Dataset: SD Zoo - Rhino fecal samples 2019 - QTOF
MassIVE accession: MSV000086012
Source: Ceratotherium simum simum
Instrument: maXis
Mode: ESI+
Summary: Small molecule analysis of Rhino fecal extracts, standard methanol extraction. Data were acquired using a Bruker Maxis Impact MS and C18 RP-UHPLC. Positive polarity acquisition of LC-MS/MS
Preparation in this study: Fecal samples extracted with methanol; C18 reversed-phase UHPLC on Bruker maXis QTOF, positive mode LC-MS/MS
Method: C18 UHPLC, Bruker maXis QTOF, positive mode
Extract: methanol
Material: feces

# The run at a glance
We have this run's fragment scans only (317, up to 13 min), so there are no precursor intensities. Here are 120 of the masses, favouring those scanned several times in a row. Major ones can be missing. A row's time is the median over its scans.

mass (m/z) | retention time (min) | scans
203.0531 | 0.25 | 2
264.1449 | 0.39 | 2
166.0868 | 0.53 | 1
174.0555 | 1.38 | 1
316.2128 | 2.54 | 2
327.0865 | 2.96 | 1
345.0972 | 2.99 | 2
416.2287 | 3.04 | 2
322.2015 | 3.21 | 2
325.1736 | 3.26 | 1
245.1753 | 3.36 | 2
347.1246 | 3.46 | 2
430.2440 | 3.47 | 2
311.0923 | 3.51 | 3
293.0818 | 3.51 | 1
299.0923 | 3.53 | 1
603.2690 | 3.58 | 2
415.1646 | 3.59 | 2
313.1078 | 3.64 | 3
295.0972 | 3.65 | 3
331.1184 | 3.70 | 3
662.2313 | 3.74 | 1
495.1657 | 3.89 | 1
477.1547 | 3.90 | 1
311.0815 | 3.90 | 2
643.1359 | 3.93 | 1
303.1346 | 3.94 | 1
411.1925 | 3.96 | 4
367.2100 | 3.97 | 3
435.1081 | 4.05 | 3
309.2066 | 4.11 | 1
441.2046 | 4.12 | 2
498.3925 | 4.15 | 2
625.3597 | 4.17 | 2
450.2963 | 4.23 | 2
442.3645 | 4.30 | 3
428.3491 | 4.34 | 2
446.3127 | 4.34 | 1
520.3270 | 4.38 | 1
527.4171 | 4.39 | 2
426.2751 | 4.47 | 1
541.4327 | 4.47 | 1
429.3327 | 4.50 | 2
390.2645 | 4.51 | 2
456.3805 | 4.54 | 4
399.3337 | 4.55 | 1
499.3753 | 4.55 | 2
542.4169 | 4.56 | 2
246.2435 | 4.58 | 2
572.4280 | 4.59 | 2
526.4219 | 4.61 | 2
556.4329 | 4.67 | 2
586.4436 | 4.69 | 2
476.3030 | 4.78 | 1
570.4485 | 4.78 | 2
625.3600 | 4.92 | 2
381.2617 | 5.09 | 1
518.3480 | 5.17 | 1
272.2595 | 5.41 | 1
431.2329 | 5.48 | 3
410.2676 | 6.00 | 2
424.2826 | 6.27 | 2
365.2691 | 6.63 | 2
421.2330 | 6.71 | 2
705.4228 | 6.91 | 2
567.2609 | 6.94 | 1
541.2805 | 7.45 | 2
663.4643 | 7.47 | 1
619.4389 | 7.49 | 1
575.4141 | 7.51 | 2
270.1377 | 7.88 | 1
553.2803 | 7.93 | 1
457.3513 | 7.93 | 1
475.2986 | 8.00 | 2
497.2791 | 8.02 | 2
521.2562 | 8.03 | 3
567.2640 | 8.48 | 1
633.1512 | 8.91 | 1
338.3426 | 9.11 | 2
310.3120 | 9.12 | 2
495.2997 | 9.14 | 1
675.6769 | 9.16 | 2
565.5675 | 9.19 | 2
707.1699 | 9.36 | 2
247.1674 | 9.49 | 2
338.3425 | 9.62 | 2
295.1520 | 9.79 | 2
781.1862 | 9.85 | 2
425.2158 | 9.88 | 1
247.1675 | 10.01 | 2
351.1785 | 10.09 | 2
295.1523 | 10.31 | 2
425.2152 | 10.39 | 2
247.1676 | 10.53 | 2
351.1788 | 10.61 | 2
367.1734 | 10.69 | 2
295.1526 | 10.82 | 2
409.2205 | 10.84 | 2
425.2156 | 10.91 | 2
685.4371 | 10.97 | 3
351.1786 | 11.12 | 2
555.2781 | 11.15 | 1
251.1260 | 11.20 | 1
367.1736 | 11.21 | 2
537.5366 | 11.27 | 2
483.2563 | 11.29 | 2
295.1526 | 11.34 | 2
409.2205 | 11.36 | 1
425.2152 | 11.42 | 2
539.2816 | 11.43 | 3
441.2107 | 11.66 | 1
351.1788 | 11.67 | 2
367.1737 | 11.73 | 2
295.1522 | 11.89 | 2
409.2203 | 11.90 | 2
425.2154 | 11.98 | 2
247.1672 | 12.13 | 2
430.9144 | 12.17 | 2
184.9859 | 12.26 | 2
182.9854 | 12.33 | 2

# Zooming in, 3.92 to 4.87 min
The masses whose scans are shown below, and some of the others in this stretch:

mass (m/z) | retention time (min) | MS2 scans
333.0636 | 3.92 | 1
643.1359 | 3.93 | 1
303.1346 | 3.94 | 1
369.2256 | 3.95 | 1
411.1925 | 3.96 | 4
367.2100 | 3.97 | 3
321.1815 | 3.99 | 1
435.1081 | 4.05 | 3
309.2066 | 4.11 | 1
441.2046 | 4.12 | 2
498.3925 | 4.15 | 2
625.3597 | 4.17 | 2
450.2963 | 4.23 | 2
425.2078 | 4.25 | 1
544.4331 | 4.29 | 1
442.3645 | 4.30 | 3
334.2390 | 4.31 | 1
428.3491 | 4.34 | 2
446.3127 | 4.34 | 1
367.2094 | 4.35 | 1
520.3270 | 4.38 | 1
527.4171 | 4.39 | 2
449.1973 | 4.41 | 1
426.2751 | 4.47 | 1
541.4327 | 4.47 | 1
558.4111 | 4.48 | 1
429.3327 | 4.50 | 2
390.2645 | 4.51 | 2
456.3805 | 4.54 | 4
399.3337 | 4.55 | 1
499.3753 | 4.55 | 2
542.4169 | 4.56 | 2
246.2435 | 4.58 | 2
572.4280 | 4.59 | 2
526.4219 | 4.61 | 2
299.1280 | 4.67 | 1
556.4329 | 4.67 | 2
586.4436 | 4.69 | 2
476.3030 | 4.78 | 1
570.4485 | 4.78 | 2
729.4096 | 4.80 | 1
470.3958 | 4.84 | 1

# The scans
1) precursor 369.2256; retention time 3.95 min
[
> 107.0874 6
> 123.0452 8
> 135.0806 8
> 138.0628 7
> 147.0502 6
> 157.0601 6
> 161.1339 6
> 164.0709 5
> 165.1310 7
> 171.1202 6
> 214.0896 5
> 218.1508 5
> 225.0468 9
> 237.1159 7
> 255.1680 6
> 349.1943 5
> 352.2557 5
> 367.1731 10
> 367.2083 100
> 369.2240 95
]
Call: Ion formula probably C18H34NaO6+. A better scan would help confirm this.

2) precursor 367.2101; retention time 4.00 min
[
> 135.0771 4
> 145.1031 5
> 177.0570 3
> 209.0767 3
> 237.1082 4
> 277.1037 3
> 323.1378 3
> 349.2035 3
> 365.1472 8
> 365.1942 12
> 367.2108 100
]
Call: Ion formula probably C18H32NaO6+. A better scan would help confirm this.

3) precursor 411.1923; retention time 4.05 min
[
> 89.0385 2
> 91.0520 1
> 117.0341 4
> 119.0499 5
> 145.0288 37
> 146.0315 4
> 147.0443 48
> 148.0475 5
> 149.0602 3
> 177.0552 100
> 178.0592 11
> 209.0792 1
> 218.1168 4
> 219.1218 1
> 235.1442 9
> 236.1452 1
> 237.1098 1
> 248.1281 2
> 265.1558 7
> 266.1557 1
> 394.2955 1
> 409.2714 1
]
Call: Likely COc1cc(C=CC(=O)NCCCCNC(=O)C=Cc2ccc(O)cc2)ccc1O (C23H26N2O5, [M+H]+). Estimated probability 0.72. Class: Cinnamic acids and derivatives.
Candidates for C23H26N2O5 [M+H]+, with the chance of each: COc1cc(C=CC(=O)NCCCCNC(=O)C=Cc2ccc(O)cc2)ccc1O 0.72; Coumaroyl feruloylputrescine, COc1cc(C=CC(=O)N(CCCCN)C(=O)C=Cc2ccc(O)cc2)ccc1O 0.04; none of these 0.24
Assigned peaks: 117.0341 C8H5O+; 119.0499 C8H7O+; 145.0288 C9H5O2+; 147.0443 C9H7O2+ coumaroyl acylium; 177.0552 C10H9O3+ feruloyl acylium; 218.1168 C13H16NO2+; 235.1442 C13H19N2O2+; 265.1558 C14H21N2O3+

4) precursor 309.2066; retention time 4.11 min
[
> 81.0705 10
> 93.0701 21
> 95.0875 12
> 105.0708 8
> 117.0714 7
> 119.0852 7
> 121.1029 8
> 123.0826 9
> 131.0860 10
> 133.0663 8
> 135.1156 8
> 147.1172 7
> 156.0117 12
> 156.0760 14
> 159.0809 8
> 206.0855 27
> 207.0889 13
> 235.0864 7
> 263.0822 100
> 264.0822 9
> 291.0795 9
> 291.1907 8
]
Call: Ion formula probably C18H29O4+. A better scan would help confirm this. Some main peaks are unassigned, so the spectrum may be mixed.

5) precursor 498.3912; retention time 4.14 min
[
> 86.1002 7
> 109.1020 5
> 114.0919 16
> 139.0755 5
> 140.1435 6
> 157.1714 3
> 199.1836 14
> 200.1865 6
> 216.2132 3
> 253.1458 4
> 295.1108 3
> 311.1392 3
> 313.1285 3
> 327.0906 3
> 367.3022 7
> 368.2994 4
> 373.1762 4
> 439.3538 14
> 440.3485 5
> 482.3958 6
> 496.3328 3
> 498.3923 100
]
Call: Low-mass fragments fit 157.1714 C9H21N2+, 140.1435 C9H18N+, 109.1020 C8H13+.

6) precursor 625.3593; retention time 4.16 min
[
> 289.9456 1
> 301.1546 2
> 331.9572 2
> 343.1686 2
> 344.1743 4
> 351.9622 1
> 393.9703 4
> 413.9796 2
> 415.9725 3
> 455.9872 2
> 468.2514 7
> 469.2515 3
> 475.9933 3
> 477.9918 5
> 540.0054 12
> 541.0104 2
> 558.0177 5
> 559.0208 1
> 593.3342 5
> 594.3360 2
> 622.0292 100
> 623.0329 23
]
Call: The ion is C34H49N4O7+. A better scan would help confirm this. Some main peaks are unassigned, so the spectrum may be mixed.

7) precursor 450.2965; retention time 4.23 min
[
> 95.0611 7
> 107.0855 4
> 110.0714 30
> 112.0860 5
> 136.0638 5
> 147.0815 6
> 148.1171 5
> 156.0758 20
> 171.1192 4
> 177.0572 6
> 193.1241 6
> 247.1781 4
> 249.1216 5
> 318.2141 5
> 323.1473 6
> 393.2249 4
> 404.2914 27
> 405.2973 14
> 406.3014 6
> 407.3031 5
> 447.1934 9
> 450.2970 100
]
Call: Ion formula probably C24H40N3O5+. Estimated probability 0.80. Class: Carboxylic acids and derivatives.
Assigned peaks: 95.0611 C5H7N2+; 107.0855 C8H11+; 110.0714 C5H8N3+; 112.0860 C5H10N3+; 147.0815 C10H11O+; 193.1241 C12H17O2+; 404.2914 C23H38N3O3+ loss of CH2O2; 450.2970 C24H40N3O5+ (precursor)

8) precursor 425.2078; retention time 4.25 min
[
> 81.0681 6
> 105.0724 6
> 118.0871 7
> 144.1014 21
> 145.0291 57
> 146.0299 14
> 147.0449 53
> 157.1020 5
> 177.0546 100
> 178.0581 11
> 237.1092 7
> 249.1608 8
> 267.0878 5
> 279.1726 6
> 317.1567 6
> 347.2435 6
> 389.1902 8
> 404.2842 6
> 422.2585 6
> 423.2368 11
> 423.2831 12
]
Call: Likely formula C24H28N2O5 ([M+H]+, ion C24H29N2O5+). Estimated probability 0.93.
Candidates for C24H28N2O5 [M+H]+, with the chance of each: COc1cc(C=CC(=O)NCCCCCNC(=O)C=Cc2ccc(O)cc2)ccc1O (in silico) 0.22; none of these 0.78
Assigned peaks: 118.0871 C5H12NO2+; 144.1014 C7H14NO2+; 145.0291 C9H5O2+; 147.0449 C9H7O2+; 157.1020 C12H13+; 177.0546 C10H9O3+; 249.1608 C14H21N2O2+; 279.1726 C15H23N2O3+; 317.1567 C22H21O2+; 389.1902 C24H25N2O3+ loss of 2 H2O

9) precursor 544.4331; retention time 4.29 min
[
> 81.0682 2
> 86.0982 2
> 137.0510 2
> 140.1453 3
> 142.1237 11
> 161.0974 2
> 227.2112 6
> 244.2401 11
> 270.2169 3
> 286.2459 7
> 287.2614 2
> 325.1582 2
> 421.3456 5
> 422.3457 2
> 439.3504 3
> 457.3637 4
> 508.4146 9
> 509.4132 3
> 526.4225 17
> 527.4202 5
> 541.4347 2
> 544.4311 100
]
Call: Neutral losses: H2O to 526.4225, 2 H2O to 508.4146.

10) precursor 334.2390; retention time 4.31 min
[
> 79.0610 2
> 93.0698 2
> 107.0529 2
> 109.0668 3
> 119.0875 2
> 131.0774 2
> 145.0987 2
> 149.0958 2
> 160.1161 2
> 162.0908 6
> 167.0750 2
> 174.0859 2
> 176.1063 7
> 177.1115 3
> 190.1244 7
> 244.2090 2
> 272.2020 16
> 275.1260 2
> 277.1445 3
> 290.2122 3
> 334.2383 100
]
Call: Likely formula C20H31NO3 ([M+H]+, ion C20H32NO3+). A better scan would help confirm this. Estimated probability 0.75.
Assigned peaks: 93.0698 C7H9+; 149.0958 C10H13O+; 162.0908 C10H12NO+; 176.1063 C11H14NO+; 190.1244 C12H16NO+; 272.2020 C18H26NO+ loss of C2H6O2; 290.2122 C18H28NO2+ loss of C2H4O; 334.2383 C20H32NO3+ (precursor)

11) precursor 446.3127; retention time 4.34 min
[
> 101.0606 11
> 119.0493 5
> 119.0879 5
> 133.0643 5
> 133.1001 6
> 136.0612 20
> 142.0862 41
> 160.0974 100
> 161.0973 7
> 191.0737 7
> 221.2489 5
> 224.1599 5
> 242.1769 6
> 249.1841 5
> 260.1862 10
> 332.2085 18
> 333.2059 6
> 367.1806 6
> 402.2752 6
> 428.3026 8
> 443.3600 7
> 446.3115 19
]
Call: Candidate ion formulas, none certain: C23H44NO7+ 0.83. If right, neutral C23H43NO7, [M+H]+. Assuming C23H44NO7+: fragments: 428.3026 C23H42NO6+, 333.2059 C20H29O4+, 332.2085 C16H30NO6+, 260.1862 C13H26NO4+, 242.1769 C13H24NO3+, 161.0973 C11H13O+, 160.0974 C7H14NO3+, 142.0862 C7H12NO2+, 136.0612 C4H10NO4+, 133.0643 C9H9O+, 119.0493 C8H7O+, 101.0606 C5H9O2+.

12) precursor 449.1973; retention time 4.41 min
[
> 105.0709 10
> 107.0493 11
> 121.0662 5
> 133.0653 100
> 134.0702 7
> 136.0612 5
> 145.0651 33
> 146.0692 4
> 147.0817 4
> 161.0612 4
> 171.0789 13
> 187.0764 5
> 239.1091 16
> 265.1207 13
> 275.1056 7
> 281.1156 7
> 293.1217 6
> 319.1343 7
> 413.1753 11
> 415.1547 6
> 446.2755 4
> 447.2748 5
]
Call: Likely formula C27H28O6 ([M+H]+, ion C27H29O6+). Estimated probability 0.86.
Assigned peaks: 105.0709 C8H9+; 107.0493 C7H7O+; 121.0662 C8H9O+; 133.0653 C9H9O+; 145.0651 C10H9O+; 147.0817 C10H11O+; 187.0764 C12H11O2+; 239.1091 C16H15O2+; 275.1056 C19H15O2+; 319.1343 C21H19O3+; 413.1753 C27H25O4+ loss of 2 H2O; 415.1547 C26H23O5+

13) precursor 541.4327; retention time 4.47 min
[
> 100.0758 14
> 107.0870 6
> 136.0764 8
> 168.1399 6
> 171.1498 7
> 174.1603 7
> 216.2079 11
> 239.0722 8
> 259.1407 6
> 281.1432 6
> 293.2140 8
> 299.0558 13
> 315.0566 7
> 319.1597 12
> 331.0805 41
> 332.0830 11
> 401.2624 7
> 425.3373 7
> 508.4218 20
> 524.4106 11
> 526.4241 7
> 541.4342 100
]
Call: Neutral losses: NH3 to 524.4106. Low-mass fragments fit 174.1603 C8H20N3O+, 168.1399 C10H18NO+, 107.0870 C8H11+.

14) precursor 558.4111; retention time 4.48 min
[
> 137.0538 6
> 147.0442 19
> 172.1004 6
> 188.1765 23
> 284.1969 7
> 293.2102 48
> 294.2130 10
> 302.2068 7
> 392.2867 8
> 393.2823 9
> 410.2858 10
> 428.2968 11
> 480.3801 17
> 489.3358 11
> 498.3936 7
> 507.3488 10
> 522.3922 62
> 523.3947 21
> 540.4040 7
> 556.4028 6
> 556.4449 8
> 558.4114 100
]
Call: Neutral losses: H2O to 540.4040, 2 H2O to 522.3922, C2H4O2 to 498.3936.

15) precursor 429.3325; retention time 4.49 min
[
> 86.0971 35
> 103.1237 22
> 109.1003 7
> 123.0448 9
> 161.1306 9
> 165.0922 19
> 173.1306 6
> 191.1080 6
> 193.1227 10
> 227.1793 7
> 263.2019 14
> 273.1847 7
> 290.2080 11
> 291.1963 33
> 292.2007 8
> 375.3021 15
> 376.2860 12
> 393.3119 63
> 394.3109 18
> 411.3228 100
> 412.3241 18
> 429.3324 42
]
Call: Likely formula C23H44N2O5 ([M+H]+, ion C23H45N2O5+). Estimated probability 0.73.
Assigned peaks: 86.0971 C5H12N+; 103.1237 C5H15N2+; 109.1003 C8H13+; 123.0448 C7H7O2+; 165.0922 C10H13O2+; 191.1080 C12H15O2+; 193.1227 C12H17O2+; 227.1793 C17H23+; 375.3021 C23H39N2O2+ loss of 3 H2O; 376.2860 C23H38NO3+ loss of 2 H2O + NH3; 393.3119 C23H41N2O3+ loss of 2 H2O; 411.3228 C23H43N2O4+ loss of H2O; 429.3324 C23H45N2O5+ (precursor)

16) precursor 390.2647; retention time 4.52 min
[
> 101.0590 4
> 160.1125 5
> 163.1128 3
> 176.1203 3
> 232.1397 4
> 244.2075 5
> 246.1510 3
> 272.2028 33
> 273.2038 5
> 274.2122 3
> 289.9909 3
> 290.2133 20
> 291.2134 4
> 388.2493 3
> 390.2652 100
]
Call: Likely formula C23H35NO4 ([M+H]+, ion C23H36NO4+). Estimated probability 0.78.
Assigned peaks: 101.0590 C5H9O2+; 160.1125 C11H14N+; 163.1128 C11H15O+; 244.2075 C17H26N+; 246.1510 C15H20NO2+; 272.2028 C18H26NO+; 290.2133 C18H28NO2+; 291.2134 C22H27+; 390.2652 C23H36NO4+ (precursor)

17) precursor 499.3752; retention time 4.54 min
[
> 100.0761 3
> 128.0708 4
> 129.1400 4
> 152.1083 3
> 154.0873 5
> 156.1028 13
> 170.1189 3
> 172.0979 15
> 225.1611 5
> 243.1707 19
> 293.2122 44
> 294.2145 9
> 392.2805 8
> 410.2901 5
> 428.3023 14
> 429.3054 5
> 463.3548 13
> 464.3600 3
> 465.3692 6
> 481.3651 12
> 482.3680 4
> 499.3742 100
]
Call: The ion is C27H51N2O6+. Estimated probability 0.95. Class: Fatty Acyls.
Assigned peaks: 100.0761 C5H10NO+; 128.0708 C6H10NO2+; 129.1400 C7H17N2+; 152.1083 C9H14NO+; 154.0873 C8H12NO2+; 156.1028 C8H14NO2+; 170.1189 C9H16NO2+; 172.0979 C8H14NO3+; 225.1611 C12H21N2O2+; 243.1707 C12H23N2O3+; 293.2122 C18H29O3+; 410.2901 C23H40NO5+ loss of C4H11NO; 428.3023 C23H42NO6+ loss of C4H9N; 463.3548 C27H47N2O4+ loss of 2 H2O; 481.3651 C27H49N2O5+ loss of H2O; 499.3742 C27H51N2O6+ (precursor)

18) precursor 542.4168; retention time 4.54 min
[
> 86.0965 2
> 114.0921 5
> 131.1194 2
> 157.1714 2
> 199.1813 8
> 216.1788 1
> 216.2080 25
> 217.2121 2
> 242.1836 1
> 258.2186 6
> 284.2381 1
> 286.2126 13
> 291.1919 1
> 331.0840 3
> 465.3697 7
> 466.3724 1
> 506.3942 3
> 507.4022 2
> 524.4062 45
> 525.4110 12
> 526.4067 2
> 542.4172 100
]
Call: Neutral losses: H2O to 524.4062. Low-mass fragments fit 86.0965 C5H12N+.

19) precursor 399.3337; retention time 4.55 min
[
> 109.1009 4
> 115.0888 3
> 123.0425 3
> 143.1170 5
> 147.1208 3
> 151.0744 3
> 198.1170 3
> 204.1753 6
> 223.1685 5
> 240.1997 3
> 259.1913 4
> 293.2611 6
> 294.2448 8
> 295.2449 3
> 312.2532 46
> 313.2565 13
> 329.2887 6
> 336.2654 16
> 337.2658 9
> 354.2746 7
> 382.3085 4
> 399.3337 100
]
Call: Likely formula C21H42N4O3 ([M+H]+, ion C21H43N4O3+). Estimated probability 0.75.
Assigned peaks: 109.1009 C8H13+; 204.1753 C14H22N+; 293.2611 C18H33N2O+; 294.2448 C18H32NO2+; 312.2532 C18H34NO3+ loss of C3H9N3; 336.2654 C19H34N3O2+; 354.2746 C19H36N3O3+ loss of C2H7N; 382.3085 C21H40N3O3+ loss of NH3; 399.3337 C21H43N4O3+ (precursor)

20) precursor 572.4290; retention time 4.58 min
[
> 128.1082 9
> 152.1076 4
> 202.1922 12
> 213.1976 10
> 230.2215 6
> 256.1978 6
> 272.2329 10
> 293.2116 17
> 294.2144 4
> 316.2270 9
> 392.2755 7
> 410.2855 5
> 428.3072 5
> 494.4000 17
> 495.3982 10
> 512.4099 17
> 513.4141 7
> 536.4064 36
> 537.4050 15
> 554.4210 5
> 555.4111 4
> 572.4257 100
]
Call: Neutral losses: H2O to 554.4210, C2H4O2 to 512.4099. Low-mass fragments fit 128.1082 C7H14NO+.

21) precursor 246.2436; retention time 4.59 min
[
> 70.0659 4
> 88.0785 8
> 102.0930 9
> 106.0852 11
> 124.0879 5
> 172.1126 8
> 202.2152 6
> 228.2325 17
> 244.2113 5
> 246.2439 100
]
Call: The ion is C14H32NO2+. A better scan would help confirm this.

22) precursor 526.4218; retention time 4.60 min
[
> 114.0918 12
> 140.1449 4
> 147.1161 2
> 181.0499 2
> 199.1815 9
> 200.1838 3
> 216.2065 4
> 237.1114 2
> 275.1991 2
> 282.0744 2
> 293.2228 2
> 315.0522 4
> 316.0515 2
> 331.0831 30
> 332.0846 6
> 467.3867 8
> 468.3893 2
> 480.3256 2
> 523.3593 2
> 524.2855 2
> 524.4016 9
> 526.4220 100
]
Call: Low-mass fragments fit 140.1449 C9H18N+.

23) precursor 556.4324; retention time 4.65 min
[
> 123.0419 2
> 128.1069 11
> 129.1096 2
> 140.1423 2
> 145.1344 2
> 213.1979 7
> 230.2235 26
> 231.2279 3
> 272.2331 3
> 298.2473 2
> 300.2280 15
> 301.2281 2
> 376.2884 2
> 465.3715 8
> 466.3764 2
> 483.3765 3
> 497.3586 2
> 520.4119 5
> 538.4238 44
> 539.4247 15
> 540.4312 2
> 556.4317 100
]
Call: Likely formula C30H57N3O6 ([M+H]+, ion C30H58N3O6+). Estimated probability 0.81.
Assigned peaks: 128.1069 C7H14NO+; 213.1979 C12H25N2O+; 230.2235 C12H28N3O+; 272.2331 C14H30N3O2+; 300.2280 C15H30N3O3+; 301.2281 C19H29N2O+; 465.3715 C27H49N2O4+ loss of C3H9NO2; 497.3586 C27H49N2O6+ loss of C3H9N; 520.4119 C30H54N3O4+ loss of 2 H2O; 538.4238 C30H56N3O5+ loss of H2O; 556.4317 C30H58N3O6+ (precursor)

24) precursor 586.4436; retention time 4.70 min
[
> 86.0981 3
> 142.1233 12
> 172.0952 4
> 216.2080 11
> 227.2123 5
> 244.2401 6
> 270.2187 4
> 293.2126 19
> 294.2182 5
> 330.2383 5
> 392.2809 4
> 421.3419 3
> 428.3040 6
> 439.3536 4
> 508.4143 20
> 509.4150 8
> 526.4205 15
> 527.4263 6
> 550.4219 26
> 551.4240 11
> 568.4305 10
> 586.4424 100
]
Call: Ion formula probably C31H60N3O7+. Estimated probability 0.54.
Assigned peaks: 86.0981 C5H12N+; 142.1233 C8H16NO+; 216.2080 C11H26N3O+; 227.2123 C13H27N2O+; 244.2401 C13H30N3O+; 270.2187 C14H28N3O2+; 293.2126 C18H29O3+; 330.2383 C16H32N3O4+; 421.3419 C25H45N2O3+; 428.3040 C23H42NO6+; 439.3536 C25H47N2O4+; 508.4143 C29H54N3O4+ loss of C2H6O3; 526.4205 C29H56N3O5+ loss of C2H4O2; 550.4219 C31H56N3O5+ loss of 2 H2O; 568.4305 C31H58N3O6+ loss of H2O; 586.4424 C31H60N3O7+ (precursor)

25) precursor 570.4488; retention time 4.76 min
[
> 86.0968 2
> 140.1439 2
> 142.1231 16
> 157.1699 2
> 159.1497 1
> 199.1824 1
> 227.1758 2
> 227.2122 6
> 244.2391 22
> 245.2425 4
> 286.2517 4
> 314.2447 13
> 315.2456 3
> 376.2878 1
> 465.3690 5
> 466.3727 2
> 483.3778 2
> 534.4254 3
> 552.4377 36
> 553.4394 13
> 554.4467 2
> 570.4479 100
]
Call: Ion formula probably C31H60N3O6+. Estimated probability 0.51.
Assigned peaks: 86.0968 C5H12N+; 140.1439 C9H18N+; 142.1231 C8H16NO+; 157.1699 C9H21N2+; 227.1758 C12H23N2O2+; 227.2122 C13H27N2O+; 244.2391 C13H30N3O+; 314.2447 C16H32N3O3+; 465.3690 C27H49N2O4+; 483.3778 C27H51N2O5+ loss of C4H9NO; 534.4254 C31H56N3O4+ loss of 2 H2O; 552.4377 C31H58N3O5+ loss of H2O; 570.4479 C31H60N3O6+ (precursor)

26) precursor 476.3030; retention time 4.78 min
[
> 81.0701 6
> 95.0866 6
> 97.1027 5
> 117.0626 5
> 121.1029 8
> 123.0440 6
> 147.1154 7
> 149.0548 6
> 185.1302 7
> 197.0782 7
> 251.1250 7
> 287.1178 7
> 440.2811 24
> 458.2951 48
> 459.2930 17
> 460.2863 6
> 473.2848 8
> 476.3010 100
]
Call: Likely formula C27H41NO6 ([M+H]+, ion C27H42NO6+). A better scan would help confirm this. Estimated probability 0.70.
Assigned peaks: 81.0701 C6H9+; 95.0866 C7H11+; 97.1027 C7H13+; 121.1029 C9H13+; 123.0440 C7H7O2+; 440.2811 C27H38NO4+ loss of 2 H2O; 458.2951 C27H40NO5+ loss of H2O; 476.3010 C27H42NO6+ (precursor)

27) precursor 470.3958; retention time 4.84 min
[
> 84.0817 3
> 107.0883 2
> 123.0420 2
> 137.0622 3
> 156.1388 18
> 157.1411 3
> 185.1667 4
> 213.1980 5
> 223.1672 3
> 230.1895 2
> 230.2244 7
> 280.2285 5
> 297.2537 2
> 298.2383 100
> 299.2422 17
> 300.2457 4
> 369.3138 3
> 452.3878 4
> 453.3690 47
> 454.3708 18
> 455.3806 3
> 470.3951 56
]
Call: Ion formula probably C26H52N3O4+. Estimated probability 0.60.
Assigned peaks: 156.1388 C9H18NO+; 213.1980 C12H25N2O+; 230.2244 C12H28N3O+; 280.2285 C17H30NO2+; 298.2383 C17H32NO3+; 453.3690 C26H49N2O4+ loss of NH3; 470.3951 C26H52N3O4+ (precursor)

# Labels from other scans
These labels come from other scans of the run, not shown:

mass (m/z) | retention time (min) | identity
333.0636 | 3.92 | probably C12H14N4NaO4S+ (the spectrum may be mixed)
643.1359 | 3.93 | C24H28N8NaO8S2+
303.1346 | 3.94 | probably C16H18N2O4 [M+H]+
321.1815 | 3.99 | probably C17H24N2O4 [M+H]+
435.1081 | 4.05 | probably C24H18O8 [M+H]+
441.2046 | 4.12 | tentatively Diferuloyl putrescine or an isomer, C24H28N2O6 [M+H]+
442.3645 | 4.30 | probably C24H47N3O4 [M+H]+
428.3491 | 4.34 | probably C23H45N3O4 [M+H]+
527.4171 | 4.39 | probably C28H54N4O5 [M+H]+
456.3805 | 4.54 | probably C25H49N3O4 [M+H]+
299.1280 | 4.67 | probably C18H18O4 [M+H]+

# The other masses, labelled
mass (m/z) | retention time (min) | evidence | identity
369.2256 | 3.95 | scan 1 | tentatively C18H34NaO6+
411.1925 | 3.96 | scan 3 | likely COc1cc(C=CC(=O)NCCCCNC(=O)C=Cc2ccc(O)cc2)ccc1O, C23H26N2O5 [M+H]+
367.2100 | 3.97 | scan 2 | tentatively C18H32NaO6+
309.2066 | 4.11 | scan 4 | tentatively C18H29O4+ (the spectrum may be mixed)
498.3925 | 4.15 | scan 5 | unknown
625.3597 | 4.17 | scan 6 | probably C34H49N4O7+ (the spectrum may be mixed)
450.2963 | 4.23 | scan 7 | tentatively C24H40N3O5+
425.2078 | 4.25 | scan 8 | probably C24H28N2O5 [M+H]+
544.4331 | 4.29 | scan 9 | unknown
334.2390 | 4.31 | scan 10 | probably C20H31NO3 [M+H]+
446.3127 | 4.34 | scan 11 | unknown
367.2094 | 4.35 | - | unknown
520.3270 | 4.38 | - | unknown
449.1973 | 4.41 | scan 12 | probably C27H28O6 [M+H]+
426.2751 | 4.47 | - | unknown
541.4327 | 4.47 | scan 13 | unknown
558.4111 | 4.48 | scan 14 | unknown
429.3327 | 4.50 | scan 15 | probably C23H44N2O5 [M+H]+
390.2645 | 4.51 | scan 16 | probably C23H35NO4 [M+H]+
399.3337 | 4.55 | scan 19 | probably C21H42N4O3 [M+H]+
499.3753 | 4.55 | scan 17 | C27H51N2O6+
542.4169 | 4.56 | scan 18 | unknown
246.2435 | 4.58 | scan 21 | probably C14H32NO2+
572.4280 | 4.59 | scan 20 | unknown
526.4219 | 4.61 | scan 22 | unknown
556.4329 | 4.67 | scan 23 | probably C30H57N3O6 [M+H]+
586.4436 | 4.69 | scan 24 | tentatively C31H60N3O7+
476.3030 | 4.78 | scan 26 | probably C27H41NO6 [M+H]+
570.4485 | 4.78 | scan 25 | tentatively C31H60N3O6+
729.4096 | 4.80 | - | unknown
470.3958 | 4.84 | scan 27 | tentatively C26H52N3O4+